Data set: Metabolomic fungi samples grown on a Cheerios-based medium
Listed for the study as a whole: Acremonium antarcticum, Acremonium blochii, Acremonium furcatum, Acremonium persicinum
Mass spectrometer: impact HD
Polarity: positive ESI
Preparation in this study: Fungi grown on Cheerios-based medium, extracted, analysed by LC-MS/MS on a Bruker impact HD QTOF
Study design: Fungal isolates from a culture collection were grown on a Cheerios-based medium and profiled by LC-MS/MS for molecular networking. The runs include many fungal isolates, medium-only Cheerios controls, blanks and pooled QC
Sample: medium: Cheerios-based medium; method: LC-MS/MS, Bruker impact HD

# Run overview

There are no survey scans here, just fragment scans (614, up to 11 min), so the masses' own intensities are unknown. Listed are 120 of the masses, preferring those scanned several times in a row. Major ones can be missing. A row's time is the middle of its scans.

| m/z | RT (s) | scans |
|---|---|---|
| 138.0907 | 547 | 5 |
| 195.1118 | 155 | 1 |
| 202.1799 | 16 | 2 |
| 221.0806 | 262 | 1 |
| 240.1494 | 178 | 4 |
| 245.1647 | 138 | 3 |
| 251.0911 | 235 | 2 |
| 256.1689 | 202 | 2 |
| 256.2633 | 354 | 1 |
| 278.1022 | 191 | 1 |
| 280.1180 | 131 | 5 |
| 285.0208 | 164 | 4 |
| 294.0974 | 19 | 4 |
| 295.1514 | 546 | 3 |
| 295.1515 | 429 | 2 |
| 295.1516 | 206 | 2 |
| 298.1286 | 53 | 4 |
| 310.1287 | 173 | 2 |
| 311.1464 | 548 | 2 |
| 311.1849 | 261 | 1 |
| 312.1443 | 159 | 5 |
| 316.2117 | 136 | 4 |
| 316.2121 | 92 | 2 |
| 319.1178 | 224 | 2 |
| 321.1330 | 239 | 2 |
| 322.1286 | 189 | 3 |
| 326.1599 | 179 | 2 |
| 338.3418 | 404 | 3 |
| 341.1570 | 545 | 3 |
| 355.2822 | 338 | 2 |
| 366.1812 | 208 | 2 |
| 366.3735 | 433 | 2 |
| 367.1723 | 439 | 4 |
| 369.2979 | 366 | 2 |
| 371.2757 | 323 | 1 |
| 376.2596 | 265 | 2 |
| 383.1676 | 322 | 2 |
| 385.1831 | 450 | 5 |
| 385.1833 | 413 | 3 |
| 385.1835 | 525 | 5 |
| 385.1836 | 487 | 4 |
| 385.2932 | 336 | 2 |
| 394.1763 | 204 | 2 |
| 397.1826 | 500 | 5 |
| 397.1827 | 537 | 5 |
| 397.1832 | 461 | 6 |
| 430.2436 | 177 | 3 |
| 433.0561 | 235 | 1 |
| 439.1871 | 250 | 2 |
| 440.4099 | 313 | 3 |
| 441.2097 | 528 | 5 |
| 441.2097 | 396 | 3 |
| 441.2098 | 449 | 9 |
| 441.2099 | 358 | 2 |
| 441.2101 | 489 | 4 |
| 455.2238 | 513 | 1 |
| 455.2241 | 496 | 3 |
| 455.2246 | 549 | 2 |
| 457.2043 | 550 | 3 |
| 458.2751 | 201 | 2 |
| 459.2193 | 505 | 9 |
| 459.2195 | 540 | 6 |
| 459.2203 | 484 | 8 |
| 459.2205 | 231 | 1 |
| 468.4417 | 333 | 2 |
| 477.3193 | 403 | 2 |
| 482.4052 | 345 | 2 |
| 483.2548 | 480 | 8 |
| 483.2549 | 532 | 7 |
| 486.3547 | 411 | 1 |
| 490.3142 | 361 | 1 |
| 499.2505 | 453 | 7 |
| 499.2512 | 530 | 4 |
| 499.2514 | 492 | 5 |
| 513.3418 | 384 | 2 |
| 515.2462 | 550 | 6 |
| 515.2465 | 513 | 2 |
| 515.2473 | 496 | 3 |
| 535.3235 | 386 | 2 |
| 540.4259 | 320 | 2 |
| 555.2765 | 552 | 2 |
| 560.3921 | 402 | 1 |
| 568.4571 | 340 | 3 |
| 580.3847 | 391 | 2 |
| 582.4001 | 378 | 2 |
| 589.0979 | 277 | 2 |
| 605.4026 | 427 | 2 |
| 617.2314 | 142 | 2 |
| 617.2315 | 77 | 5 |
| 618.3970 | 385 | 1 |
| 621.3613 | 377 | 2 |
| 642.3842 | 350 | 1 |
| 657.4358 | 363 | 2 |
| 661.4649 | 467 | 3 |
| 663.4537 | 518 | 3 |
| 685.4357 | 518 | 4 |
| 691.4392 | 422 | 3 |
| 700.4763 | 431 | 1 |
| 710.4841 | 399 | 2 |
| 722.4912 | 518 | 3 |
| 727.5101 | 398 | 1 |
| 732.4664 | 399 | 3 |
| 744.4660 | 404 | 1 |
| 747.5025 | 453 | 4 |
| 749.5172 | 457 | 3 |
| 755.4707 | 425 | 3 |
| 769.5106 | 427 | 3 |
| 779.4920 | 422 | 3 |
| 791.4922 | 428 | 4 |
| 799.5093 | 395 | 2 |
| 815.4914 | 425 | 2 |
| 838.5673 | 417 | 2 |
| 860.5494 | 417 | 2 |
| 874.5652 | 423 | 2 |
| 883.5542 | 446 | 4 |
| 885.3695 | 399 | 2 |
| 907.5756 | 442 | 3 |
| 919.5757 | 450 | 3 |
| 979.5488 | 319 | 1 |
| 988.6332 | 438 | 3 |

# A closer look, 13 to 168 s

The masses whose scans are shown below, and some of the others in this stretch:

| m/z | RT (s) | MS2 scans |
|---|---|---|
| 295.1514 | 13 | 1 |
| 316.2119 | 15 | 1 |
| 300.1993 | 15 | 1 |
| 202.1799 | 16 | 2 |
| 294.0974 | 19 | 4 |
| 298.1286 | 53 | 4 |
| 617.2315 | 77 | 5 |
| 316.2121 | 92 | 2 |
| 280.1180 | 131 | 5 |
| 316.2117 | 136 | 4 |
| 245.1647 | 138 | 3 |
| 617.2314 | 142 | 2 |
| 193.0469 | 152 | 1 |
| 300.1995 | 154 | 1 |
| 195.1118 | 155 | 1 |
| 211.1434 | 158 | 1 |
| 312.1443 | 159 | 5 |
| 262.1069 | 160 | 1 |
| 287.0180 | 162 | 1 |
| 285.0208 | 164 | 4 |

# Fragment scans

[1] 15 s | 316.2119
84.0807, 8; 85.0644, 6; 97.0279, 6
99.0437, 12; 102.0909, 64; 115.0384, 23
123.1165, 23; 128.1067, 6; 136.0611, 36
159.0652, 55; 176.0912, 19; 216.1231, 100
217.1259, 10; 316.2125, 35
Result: Tentatively COC(=O)CCC(=O)OCCN1C(C)(C)CC(O)CC1(C)C or a related isomer (C16H29NO5, [M+H]+).
Assigned peaks: m/z 316.2125 C16H30NO5+ (precursor); m/z 216.1231 C10H18NO4+; m/z 176.0912 C7H14NO4+; m/z 159.0652 C7H11O4+; m/z 128.1067 C7H14NO+; m/z 123.1165 C9H15+; m/z 115.0384 C5H7O3+; m/z 102.0909 C5H12NO+; m/z 99.0437 C5H7O2+; m/z 97.0279 C5H5O2+; m/z 85.0644 C5H9O+; m/z 84.0807 C5H10N+
Chance of each structure for C16H29NO5 [M+H]+: 0.30 COC(=O)CCC(=O)OCCN1C(C)(C)CC(O)CC1(C)C; 0.19 C=C(CC(=O)OC)OOCCN1C(C)(C)CC(O)CC1(C)C; 0.06 CC1(C)CC(O)CC(C)(C)N1CCOC(=O)CCCC(=O)O (in silico); 0.04 COC(=O)CCC(=O)OCCN1C(C)(C)CCC(O)C1(C)C; 0.41 not listed

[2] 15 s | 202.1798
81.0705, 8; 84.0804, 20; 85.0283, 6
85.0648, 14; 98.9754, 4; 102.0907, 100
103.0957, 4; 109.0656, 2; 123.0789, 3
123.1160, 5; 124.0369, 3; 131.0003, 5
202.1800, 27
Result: Likely 4-Hydroxy-1-(2-hydroxyethyl)-2,2,6,6-tetramethylpiperidine, CC1(C)CC(O)CC(C)(C)N1CCO (C11H23NO2, [M+H]+). Likely class: Piperidines.
Assigned peaks: m/z 202.1800 C11H24NO2+ (precursor); m/z 123.1160 C9H15+; m/z 102.0907 C5H12NO+; m/z 85.0648 C5H9O+; m/z 85.0283 C4H5O2+; m/z 84.0804 C5H10N+ tetrahydropyridinium (piperidine type); m/z 81.0705 C6H9+
Chance of each structure for C11H23NO2 [M+H]+: 0.77 4-Hydroxy-1-(2-hydroxyethyl)-2,2,6,6-tetramethylpiperidine, CC1(C)CC(O)CC(C)(C)N1CCO; 0.03 1-hydroxy-2,2,6-trimethyl-6-propylpiperidin-4-ol, CCCC1(C)CC(O)CC(C)(C)N1O; 0.20 not listed

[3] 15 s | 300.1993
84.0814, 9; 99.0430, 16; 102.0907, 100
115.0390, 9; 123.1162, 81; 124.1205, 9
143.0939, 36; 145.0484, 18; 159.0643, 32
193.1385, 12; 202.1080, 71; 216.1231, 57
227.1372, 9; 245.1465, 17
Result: Probably not a sample metabolite as such: magnesium adduct ion, MgC12H31NO4Na+.

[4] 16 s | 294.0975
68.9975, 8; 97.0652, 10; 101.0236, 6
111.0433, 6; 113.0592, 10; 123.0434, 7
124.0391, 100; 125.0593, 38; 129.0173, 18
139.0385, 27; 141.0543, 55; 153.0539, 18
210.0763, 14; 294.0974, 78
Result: Tentative formulas, best first: C14H16NO6+, score 0.77. The first would be C14H15NO6 as [M+H]+. Assuming C14H16NO6+: assigned ions: 210.0763 C10H12NO4+, 153.0539 C8H9O3+, 141.0543 C7H9O3+, 139.0385 C7H7O3+, 129.0173 C5H5O4+, 125.0593 C7H9O2+, 124.0391 C6H6NO2+, 113.0592 C6H9O2+, 111.0433 C6H7O2+, 101.0236 C4H5O3+, 97.0652 C6H9O+, 68.9975 C3HO2+.

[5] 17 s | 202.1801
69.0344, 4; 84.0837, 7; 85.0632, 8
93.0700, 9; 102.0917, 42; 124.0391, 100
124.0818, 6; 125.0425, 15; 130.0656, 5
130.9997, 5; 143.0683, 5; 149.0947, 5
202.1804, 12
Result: Composition C11H24NO2+; not identified further. This scan alone may not settle the call. Much of the strong signal is not assigned to this ion.

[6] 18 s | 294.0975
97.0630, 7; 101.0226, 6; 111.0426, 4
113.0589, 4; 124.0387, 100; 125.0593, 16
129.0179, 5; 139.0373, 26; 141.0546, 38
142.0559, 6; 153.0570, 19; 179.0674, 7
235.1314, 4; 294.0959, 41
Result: Low-mass fragments fit 141.0546 C7H9O3+, 129.0179 C5H5O4+, 125.0593 C7H9O2+, 124.0387 C6H6NO2+, 101.0226 C4H5O3+.

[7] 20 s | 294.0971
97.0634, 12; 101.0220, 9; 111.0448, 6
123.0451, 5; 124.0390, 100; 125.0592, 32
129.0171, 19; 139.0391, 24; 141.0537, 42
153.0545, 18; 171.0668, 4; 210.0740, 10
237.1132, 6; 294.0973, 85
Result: Low-mass fragments fit 153.0545 C8H9O3+, 139.0391 C7H7O3+, 125.0592 C7H9O2+, 124.0390 C6H6NO2+.

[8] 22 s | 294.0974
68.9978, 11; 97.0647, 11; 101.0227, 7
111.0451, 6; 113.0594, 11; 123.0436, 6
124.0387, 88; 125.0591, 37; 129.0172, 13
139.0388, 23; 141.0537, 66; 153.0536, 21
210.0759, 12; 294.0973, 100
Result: Tentative formulas, best first: C14H16NO6+, score 0.87. The first would be C14H15NO6 as [M+H]+. Assuming C14H16NO6+: fragment formulas: 210.0759 C10H12NO4+, 153.0536 C8H9O3+, 141.0537 C7H9O3+, 139.0388 C7H7O3+, 129.0172 C5H5O4+, 125.0591 C7H9O2+, 124.0387 C6H6NO2+, 113.0594 C6H9O2+, 101.0227 C4H5O3+, 97.0647 C6H9O+, 68.9978 C3HO2+.

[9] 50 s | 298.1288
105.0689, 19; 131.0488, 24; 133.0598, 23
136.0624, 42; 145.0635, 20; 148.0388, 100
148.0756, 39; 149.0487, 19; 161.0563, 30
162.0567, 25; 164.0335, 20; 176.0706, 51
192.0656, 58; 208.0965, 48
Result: C14H20NO6+; most likely C14H19NO6 as [M+H]+. No structure assigned.
Assigned peaks: m/z 208.0965 C11H14NO3+ (C3H6O3 lost); m/z 192.0656 C10H10NO3+; m/z 176.0706 C10H10NO2+; m/z 164.0335 C8H6NO3+; m/z 148.0756 C9H10NO+; m/z 148.0388 C8H6NO2+; m/z 145.0635 C10H9O+; m/z 131.0488 C9H7O+; m/z 105.0689 C8H9+
Chance of each structure for C14H19NO6 [M+H]+: 0.22 Triticone E, CCC=C1C=CC(=O)C(O)C12C(=O)N(OC)C(C)(O)C2O; 0.04 CCOC(=O)C1=C(C)NC(C)=C(C(=O)OCC)C1C(=O)O; 0.74 not listed

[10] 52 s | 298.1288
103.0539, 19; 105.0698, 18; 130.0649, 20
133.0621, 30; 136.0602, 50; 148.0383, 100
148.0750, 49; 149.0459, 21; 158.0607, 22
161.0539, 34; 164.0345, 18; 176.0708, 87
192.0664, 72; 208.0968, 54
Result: C14H20NO6+; most likely C14H19NO6 as [M+H]+. No structure assigned.
Assigned peaks: m/z 208.0968 C11H14NO3+ (C3H6O3 lost); m/z 176.0708 C10H10NO2+; m/z 164.0345 C8H6NO3+; m/z 149.0459 C8H7NO2+•; m/z 148.0750 C9H10NO+; m/z 148.0383 C8H6NO2+; m/z 136.0602 C4H10NO4+; m/z 130.0649 C9H8N+; m/z 105.0698 C8H9+; m/z 103.0539 C8H7+
Chance of each structure for C14H19NO6 [M+H]+: 0.22 Triticone E, CCC=C1C=CC(=O)C(O)C12C(=O)N(OC)C(C)(O)C2O; 0.04 CCOC(=O)C1=C(C)NC(C)=C(C(=O)OCC)C1C(=O)O; 0.74 not listed

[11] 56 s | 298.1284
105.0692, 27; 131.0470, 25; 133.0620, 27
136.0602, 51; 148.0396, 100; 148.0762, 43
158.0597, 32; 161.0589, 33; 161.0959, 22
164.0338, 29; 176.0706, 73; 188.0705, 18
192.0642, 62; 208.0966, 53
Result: C14H20NO6+; most likely C14H19NO6 as [M+H]+. No structure assigned.
Assigned peaks: m/z 208.0966 C11H14NO3+ (C3H6O3 lost); m/z 192.0642 C10H10NO3+; m/z 188.0705 C11H10NO2+; m/z 176.0706 C10H10NO2+; m/z 164.0338 C8H6NO3+; m/z 161.0959 C11H13O+; m/z 161.0589 C10H9O2+; m/z 158.0597 C10H8NO+; m/z 148.0396 C8H6NO2+; m/z 136.0602 C4H10NO4+; m/z 105.0692 C8H9+
Chance of each structure for C14H19NO6 [M+H]+: 0.22 Triticone E, CCC=C1C=CC(=O)C(O)C12C(=O)N(OC)C(C)(O)C2O; 0.04 CCOC(=O)C1=C(C)NC(C)=C(C(=O)OCC)C1C(=O)O; 0.74 not listed

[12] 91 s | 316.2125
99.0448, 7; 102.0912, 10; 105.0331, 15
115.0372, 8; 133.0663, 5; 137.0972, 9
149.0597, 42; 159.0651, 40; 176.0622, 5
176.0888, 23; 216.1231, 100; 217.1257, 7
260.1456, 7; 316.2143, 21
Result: Tentatively COC(=O)CCC(=O)OCCN1C(C)(C)CC(O)CC1(C)C or a related isomer (C16H29NO5, [M+H]+).
Assigned peaks: m/z 316.2143 C16H30NO5+ (precursor); m/z 216.1231 C10H18NO4+; m/z 159.0651 C7H11O4+; m/z 149.0597 C9H9O2+; m/z 105.0331 C7H5O+; m/z 102.0912 C5H12NO+
Chance of each structure for C16H29NO5 [M+H]+: 0.41 COC(=O)CCC(=O)OCCN1C(C)(C)CC(O)CC1(C)C; 0.07 C=C(CC(=O)OC)OOCCN1C(C)(C)CC(O)CC1(C)C; 0.05 COC(=O)CCC(=O)OCCN1C(C)(C)CCC(O)C1(C)C; 0.47 not listed

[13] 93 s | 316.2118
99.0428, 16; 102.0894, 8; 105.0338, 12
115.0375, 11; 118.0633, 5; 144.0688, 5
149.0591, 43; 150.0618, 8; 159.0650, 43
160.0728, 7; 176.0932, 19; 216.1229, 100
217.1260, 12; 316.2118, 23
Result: [M+H]+ of C16H29NO5; best candidate, uncertain: COC(=O)CCC(=O)OCCN1C(C)(C)CC(O)CC1(C)C. This scan alone may not settle the call.
Assigned peaks: m/z 316.2118 C16H30NO5+ (precursor); m/z 216.1229 C10H18NO4+; m/z 159.0650 C7H11O4+; m/z 149.0591 C9H9O2+; m/z 105.0338 C7H5O+; m/z 99.0428 C5H7O2+
Chance of each structure for C16H29NO5 [M+H]+: 0.67 COC(=O)CCC(=O)OCCN1C(C)(C)CC(O)CC1(C)C; 0.03 C=C(CC(=O)OC)OOCCN1C(C)(C)CC(O)CC1(C)C; 0.30 not listed

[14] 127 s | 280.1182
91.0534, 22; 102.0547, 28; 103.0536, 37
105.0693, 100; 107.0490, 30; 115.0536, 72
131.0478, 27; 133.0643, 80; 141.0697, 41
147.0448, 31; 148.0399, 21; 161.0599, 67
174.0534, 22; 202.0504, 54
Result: [M+H]+ of C14H17NO5; best candidate, uncertain: C=C1C(O)C2(C(=O)N1OC)C(=CCC)C=CC(=O)C2O.
Assigned peaks: m/z 174.0534 C10H8NO2+; m/z 161.0599 C10H9O2+; m/z 141.0697 C11H9+; m/z 133.0643 C9H9O+; m/z 131.0478 C9H7O+; m/z 115.0536 C9H7+; m/z 107.0490 C7H7O+; m/z 105.0693 C8H9+; m/z 103.0536 C8H7+; m/z 102.0547 C4H8NO2+; m/z 91.0534 C7H7+
Chance of each structure for C14H17NO5 [M+H]+: 0.56 C=C1C(O)C2(C(=O)N1OC)C(=CCC)C=CC(=O)C2O; 0.07 CCC=C1C=CC(=O)C(O)C12C(=O)N(OC)C1(C)OC21; 0.37 not listed

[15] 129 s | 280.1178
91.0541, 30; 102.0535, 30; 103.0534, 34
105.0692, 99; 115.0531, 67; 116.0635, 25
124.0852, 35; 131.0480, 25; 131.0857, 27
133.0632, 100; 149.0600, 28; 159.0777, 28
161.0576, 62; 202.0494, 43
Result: C14H18NO5+; most likely C14H17NO5 as [M+H]+. No structure assigned. This scan alone may not settle the call.
Assigned peaks: m/z 202.0494 C11H8NO3+; m/z 149.0600 C9H9O2+; m/z 131.0857 C10H11+; m/z 131.0480 C9H7O+; m/z 115.0531 C9H7+; m/z 105.0692 C8H9+; m/z 103.0534 C8H7+; m/z 91.0541 C7H7+

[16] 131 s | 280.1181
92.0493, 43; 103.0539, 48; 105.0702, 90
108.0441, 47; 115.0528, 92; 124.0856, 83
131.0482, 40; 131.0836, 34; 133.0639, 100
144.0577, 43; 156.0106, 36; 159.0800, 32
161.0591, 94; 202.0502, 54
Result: [M+H]+ of C14H17NO5; best candidate, uncertain: C=C1C(O)C2(C(=O)N1OC)C(=CCC)C=CC(=O)C2O.
Assigned peaks: m/z 202.0502 C11H8NO3+; m/z 161.0591 C10H9O2+; m/z 159.0800 C11H11O+; m/z 133.0639 C9H9O+; m/z 131.0482 C9H7O+; m/z 108.0441 C6H6NO+; m/z 105.0702 C8H9+; m/z 103.0539 C8H7+; m/z 92.0493 C6H6N+
Chance of each structure for C14H17NO5 [M+H]+: 0.57 C=C1C(O)C2(C(=O)N1OC)C(=CCC)C=CC(=O)C2O; 0.07 CCC=C1C=CC(=O)C(O)C12C(=O)N(OC)C1(C)OC21; 0.36 not listed

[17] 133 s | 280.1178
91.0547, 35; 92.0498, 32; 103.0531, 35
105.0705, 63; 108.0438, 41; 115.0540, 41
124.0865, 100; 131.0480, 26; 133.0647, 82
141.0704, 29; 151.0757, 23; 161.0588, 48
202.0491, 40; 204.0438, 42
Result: C14H18NO5+; most likely C14H17NO5 as [M+H]+. No structure assigned. This scan alone may not settle the call.
Assigned peaks: m/z 202.0491 C11H8NO3+; m/z 161.0588 C10H9O2+; m/z 151.0757 C9H11O2+; m/z 133.0647 C9H9O+; m/z 131.0480 C9H7O+; m/z 115.0540 C9H7+; m/z 108.0438 C6H6NO+; m/z 105.0705 C8H9+; m/z 103.0531 C8H7+; m/z 92.0498 C6H6N+; m/z 91.0547 C7H7+

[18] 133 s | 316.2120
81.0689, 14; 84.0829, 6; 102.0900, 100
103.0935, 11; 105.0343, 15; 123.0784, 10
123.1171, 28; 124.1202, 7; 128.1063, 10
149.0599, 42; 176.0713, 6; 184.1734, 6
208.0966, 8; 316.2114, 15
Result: Ion formula probably C16H30NO5+. This scan alone may not settle the call.

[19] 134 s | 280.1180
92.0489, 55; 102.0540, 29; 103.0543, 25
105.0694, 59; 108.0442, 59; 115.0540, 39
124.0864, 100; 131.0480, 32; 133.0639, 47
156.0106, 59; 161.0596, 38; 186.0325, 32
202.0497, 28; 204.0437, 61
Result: Ion formula probably C14H18NO5+.
Assigned peaks: m/z 202.0497 C11H8NO3+; m/z 161.0596 C10H9O2+; m/z 133.0639 C9H9O+; m/z 131.0480 C9H7O+; m/z 115.0540 C9H7+; m/z 108.0442 C6H6NO+; m/z 105.0694 C8H9+; m/z 103.0543 C8H7+; m/z 102.0540 C4H8NO2+; m/z 92.0489 C6H6N+

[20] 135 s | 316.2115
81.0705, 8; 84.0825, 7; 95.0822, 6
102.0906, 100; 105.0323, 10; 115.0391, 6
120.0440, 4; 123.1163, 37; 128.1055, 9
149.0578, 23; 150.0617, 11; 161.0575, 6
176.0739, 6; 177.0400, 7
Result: Ion formula probably C16H30NO5+. This scan alone may not settle the call.
Assigned peaks: m/z 123.1163 C9H15+; m/z 115.0391 C5H7O3+; m/z 105.0323 C7H5O+; m/z 81.0705 C6H9+

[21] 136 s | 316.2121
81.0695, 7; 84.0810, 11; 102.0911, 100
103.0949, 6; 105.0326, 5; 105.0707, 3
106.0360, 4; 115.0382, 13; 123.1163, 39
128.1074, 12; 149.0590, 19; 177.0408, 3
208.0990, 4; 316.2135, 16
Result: C16H30NO5+; most likely C16H29NO5 as [M+H]+. No structure assigned.
Assigned peaks: m/z 316.2135 C16H30NO5+ (precursor); m/z 149.0590 C9H9O2+; m/z 128.1074 C7H14NO+; m/z 123.1163 C9H15+; m/z 115.0382 C5H7O3+; m/z 105.0326 C7H5O+; m/z 102.0911 C5H12NO+; m/z 84.0810 C5H10N+; m/z 81.0695 C6H9+
Chance of each structure for C16H29NO5 [M+H]+: 0.11 COC(=O)CCC(=O)OCCN1C(C)(C)CC(O)CC1(C)C; 0.03 CC1(C)CC(OC(=O)CCCC(=O)O)CC(C)(C)N1CCO (in silico); 0.03 COC(=O)CCC(=O)OC1CC(C)(C)N(CCO)C(C)(C)C1 (in silico); 0.83 not listed

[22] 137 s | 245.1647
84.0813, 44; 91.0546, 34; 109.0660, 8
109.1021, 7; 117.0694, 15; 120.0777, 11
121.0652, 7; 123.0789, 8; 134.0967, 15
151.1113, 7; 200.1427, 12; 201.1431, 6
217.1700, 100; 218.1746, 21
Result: C15H21N2O+; most likely C15H20N2O as [M+H]+. No structure assigned.
Assigned peaks: m/z 217.1700 C14H21N2+ (CO lost); m/z 200.1427 C14H18N+ (CH3NO lost); m/z 151.1113 C10H15O+ (C5H6N2 lost); m/z 134.0967 C9H12N+; m/z 121.0652 C8H9O+; m/z 117.0694 C9H9+; m/z 91.0546 C7H7+; m/z 84.0813 C5H10N+
Chance of each structure for C15H20N2O [M+H]+: 0.35 Verruculotoxin, OC1=NC(Cc2ccccc2)CN2CCCCC12; 0.65 not listed

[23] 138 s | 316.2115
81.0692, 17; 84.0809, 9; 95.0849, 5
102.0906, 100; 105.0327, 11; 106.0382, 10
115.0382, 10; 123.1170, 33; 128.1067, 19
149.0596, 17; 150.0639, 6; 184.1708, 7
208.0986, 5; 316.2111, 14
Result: C16H30NO5+; most likely C16H29NO5 as [M+H]+. No structure assigned.
Assigned peaks: m/z 316.2111 C16H30NO5+ (precursor); m/z 149.0596 C9H9O2+; m/z 128.1067 C7H14NO+; m/z 123.1170 C9H15+; m/z 115.0382 C5H7O3+; m/z 105.0327 C7H5O+; m/z 102.0906 C5H12NO+; m/z 95.0849 C7H11+; m/z 84.0809 C5H10N+; m/z 81.0692 C6H9+
Chance of each structure for C16H29NO5 [M+H]+: 0.11 COC(=O)CCC(=O)OCCN1C(C)(C)CC(O)CC1(C)C; 0.03 CC1(C)CC(OC(=O)CCCC(=O)O)CC(C)(C)N1CCO (in silico); 0.03 COC(=O)CCC(=O)OC1CC(C)(C)N(CCO)C(C)(C)C1 (in silico); 0.83 not listed

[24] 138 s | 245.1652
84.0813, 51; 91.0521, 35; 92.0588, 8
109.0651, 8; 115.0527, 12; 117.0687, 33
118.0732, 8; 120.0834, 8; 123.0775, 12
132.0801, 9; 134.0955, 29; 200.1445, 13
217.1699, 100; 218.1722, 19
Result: Mass differences fit CO to 217.1699. Low-mass fragments fit 134.0955 C9H12N+, 132.0801 C9H10N+.

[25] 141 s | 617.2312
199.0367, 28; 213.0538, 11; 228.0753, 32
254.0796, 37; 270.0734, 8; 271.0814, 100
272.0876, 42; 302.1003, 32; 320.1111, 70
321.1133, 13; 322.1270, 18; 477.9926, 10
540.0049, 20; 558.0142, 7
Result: Ion formula probably C28H38N2NaO12+.
Assigned peaks: m/z 322.1270 C16H20NO6+; m/z 320.1111 C16H18NO6+; m/z 302.1003 C16H16NO5+; m/z 271.0814 C13H14NNaO4+•; m/z 270.0734 C13H13NNaO4+; m/z 254.0796 C15H12NO3+; m/z 228.0753 C12H13NaO3+•; m/z 213.0538 C13H9O3+; m/z 199.0367 C10H8NaO3+

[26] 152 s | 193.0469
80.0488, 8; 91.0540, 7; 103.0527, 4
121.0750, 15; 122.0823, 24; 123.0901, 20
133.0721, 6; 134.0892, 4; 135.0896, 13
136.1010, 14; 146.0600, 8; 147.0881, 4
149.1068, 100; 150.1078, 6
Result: Ion formula probably C8H10NaO4+. This ion alone may not settle the call. Much of the strong signal is not assigned to this ion.

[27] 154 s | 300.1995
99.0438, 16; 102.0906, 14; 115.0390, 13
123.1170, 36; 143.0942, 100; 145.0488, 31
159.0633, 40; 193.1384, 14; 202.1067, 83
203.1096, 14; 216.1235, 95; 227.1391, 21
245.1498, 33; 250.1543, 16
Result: Low-mass fragments fit 123.1170 C9H15+, 102.0906 C5H12NO+, 99.0438 C5H7O2+.

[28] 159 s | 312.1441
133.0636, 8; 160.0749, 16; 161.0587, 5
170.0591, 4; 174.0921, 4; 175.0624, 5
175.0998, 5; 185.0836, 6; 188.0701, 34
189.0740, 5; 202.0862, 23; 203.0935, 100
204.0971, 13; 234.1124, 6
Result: Tentative formulas, best first: C15H22NO6+, score 0.61. Assuming C15H22NO6+: assigned ions: 234.1124 C13H16NO3+, 202.0862 C12H12NO2+, 170.0591 C11H8NO+, 161.0587 C10H9O2+, 160.0749 C10H10NO+, 133.0636 C9H9O+.

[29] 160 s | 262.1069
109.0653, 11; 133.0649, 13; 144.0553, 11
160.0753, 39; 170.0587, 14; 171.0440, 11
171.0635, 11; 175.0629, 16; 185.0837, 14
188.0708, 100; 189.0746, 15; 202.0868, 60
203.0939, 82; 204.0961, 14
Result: Ion formula probably C14H16NO4+.
Assigned peaks: m/z 203.0939 C12H13NO2+•; m/z 188.0708 C11H10NO2+ (C3H6O2 lost); m/z 185.0837 C12H11NO+•; m/z 175.0629 C10H9NO2+•; m/z 171.0440 C11H7O2+ (C3H9NO2 lost); m/z 170.0587 C11H8NO+ (C3H8O3 lost); m/z 160.0753 C10H10NO+; m/z 133.0649 C9H9O+; m/z 109.0653 C7H9O+

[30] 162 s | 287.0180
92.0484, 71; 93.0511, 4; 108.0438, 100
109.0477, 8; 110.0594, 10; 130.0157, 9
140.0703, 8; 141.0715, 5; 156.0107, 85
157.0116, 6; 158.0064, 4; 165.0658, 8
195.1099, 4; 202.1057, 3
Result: Likely Sulfachloropyridazine, Nc1ccc(S(=O)(=O)Nc2ccc(Cl)nn2)cc1 (C10H9ClN4O2S, [M+H]+). The selected precursor is its M+2 isotope peak.

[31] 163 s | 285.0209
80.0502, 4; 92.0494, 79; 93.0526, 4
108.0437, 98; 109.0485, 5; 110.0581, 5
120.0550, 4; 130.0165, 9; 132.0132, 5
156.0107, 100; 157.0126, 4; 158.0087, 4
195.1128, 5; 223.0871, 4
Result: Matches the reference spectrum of Sulfachloropyridazine. Formula C10H9ClN4O2S, ion [M+H]+, structure Nc1ccc(S(=O)(=O)Nc2ccc(Cl)nn2)cc1.
Assigned peaks: m/z 156.0107 C6H6NO2S+ (*S(=O)(=O)c1ccc(N)cc1); m/z 130.0165 C4H5ClN3+ (*Nc1ccc(Cl)nn1); m/z 120.0550 C6H6N3+; m/z 108.0437 C6H6NO+; m/z 92.0494 C6H6N+ (*c1ccc(N)cc1); m/z 80.0502 C5H6N+

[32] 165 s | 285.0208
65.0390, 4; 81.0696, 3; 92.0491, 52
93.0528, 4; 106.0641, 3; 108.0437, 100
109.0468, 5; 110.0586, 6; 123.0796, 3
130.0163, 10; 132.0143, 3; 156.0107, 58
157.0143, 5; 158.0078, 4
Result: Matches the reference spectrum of Sulfachloropyridazine. Formula C10H9ClN4O2S, ion [M+H]+, structure Nc1ccc(S(=O)(=O)Nc2ccc(Cl)nn2)cc1.
Assigned peaks: m/z 156.0107 C6H6NO2S+ (*S(=O)(=O)c1ccc(N)cc1); m/z 130.0163 C4H5ClN3+ (*Nc1ccc(Cl)nn1); m/z 108.0437 C6H6NO+; m/z 92.0491 C6H6N+ (*c1ccc(N)cc1); m/z 65.0390 C5H5+

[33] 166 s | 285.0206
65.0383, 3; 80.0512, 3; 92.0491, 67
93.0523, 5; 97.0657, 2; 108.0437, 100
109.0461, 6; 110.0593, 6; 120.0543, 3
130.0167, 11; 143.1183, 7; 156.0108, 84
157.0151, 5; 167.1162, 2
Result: C10H9ClN4O2S, seen as [M+H]+. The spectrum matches Sulfachloropyridazine, Nc1ccc(S(=O)(=O)Nc2ccc(Cl)nn2)cc1 (MSI level 2).
Assigned peaks: m/z 156.0108 C6H6NO2S+ (*S(=O)(=O)c1ccc(N)cc1); m/z 130.0167 C4H5ClN3+ (*Nc1ccc(Cl)nn1); m/z 120.0543 C6H6N3+; m/z 110.0593 C6H8NO+; m/z 108.0437 C6H6NO+; m/z 92.0491 C6H6N+ (*c1ccc(N)cc1); m/z 65.0383 C5H5+

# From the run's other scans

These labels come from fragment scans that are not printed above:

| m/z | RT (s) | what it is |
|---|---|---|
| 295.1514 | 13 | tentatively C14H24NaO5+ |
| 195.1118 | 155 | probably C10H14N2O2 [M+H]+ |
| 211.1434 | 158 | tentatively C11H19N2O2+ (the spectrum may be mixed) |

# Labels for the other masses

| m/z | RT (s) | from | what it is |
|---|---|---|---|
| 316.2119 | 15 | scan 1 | tentatively COC(=O)CCC(=O)OCCN1C(C)(C)CC(O)CC1(C)C or an isomer, C16H29NO5 [M+H]+, usually a lab contaminant |
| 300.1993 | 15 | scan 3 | probably a magnesium adduct ion |
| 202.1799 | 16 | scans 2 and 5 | likely 4-Hydroxy-1-(2-hydroxyethyl)-2,2,6,6-tetramethylpiperidine, C11H23NO2 [M+H]+, usually a lab contaminant |
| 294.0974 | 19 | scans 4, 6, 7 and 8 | unassigned |
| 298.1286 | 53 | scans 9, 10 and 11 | probably C14H19NO6 [M+H]+ |
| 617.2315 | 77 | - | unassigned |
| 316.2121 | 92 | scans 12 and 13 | tentatively COC(=O)CCC(=O)OCCN1C(C)(C)CC(O)CC1(C)C or an isomer, C16H29NO5 [M+H]+, usually a lab contaminant |
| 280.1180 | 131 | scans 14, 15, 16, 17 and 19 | tentatively C=C1C(O)C2(C(=O)N1OC)C(=CCC)C=CC(=O)C2O, C14H17NO5 [M+H]+ |
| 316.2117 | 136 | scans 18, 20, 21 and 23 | probably C16H29NO5 [M+H]+ |
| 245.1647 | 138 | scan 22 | probably C15H20N2O [M+H]+ |
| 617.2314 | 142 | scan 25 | tentatively C28H38N2NaO12+ |
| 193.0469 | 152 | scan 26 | tentatively C8H10NaO4+ (the spectrum may be mixed) |
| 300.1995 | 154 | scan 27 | unassigned |
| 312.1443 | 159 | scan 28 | unassigned |
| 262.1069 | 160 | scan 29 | tentatively C14H16NO4+ |
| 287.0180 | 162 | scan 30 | perhaps an isotope peak of C10H10ClN4O2S+ |
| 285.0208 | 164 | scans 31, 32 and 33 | putatively Sulfachloropyridazine, C10H9ClN4O2S [M+H]+, often an added standard |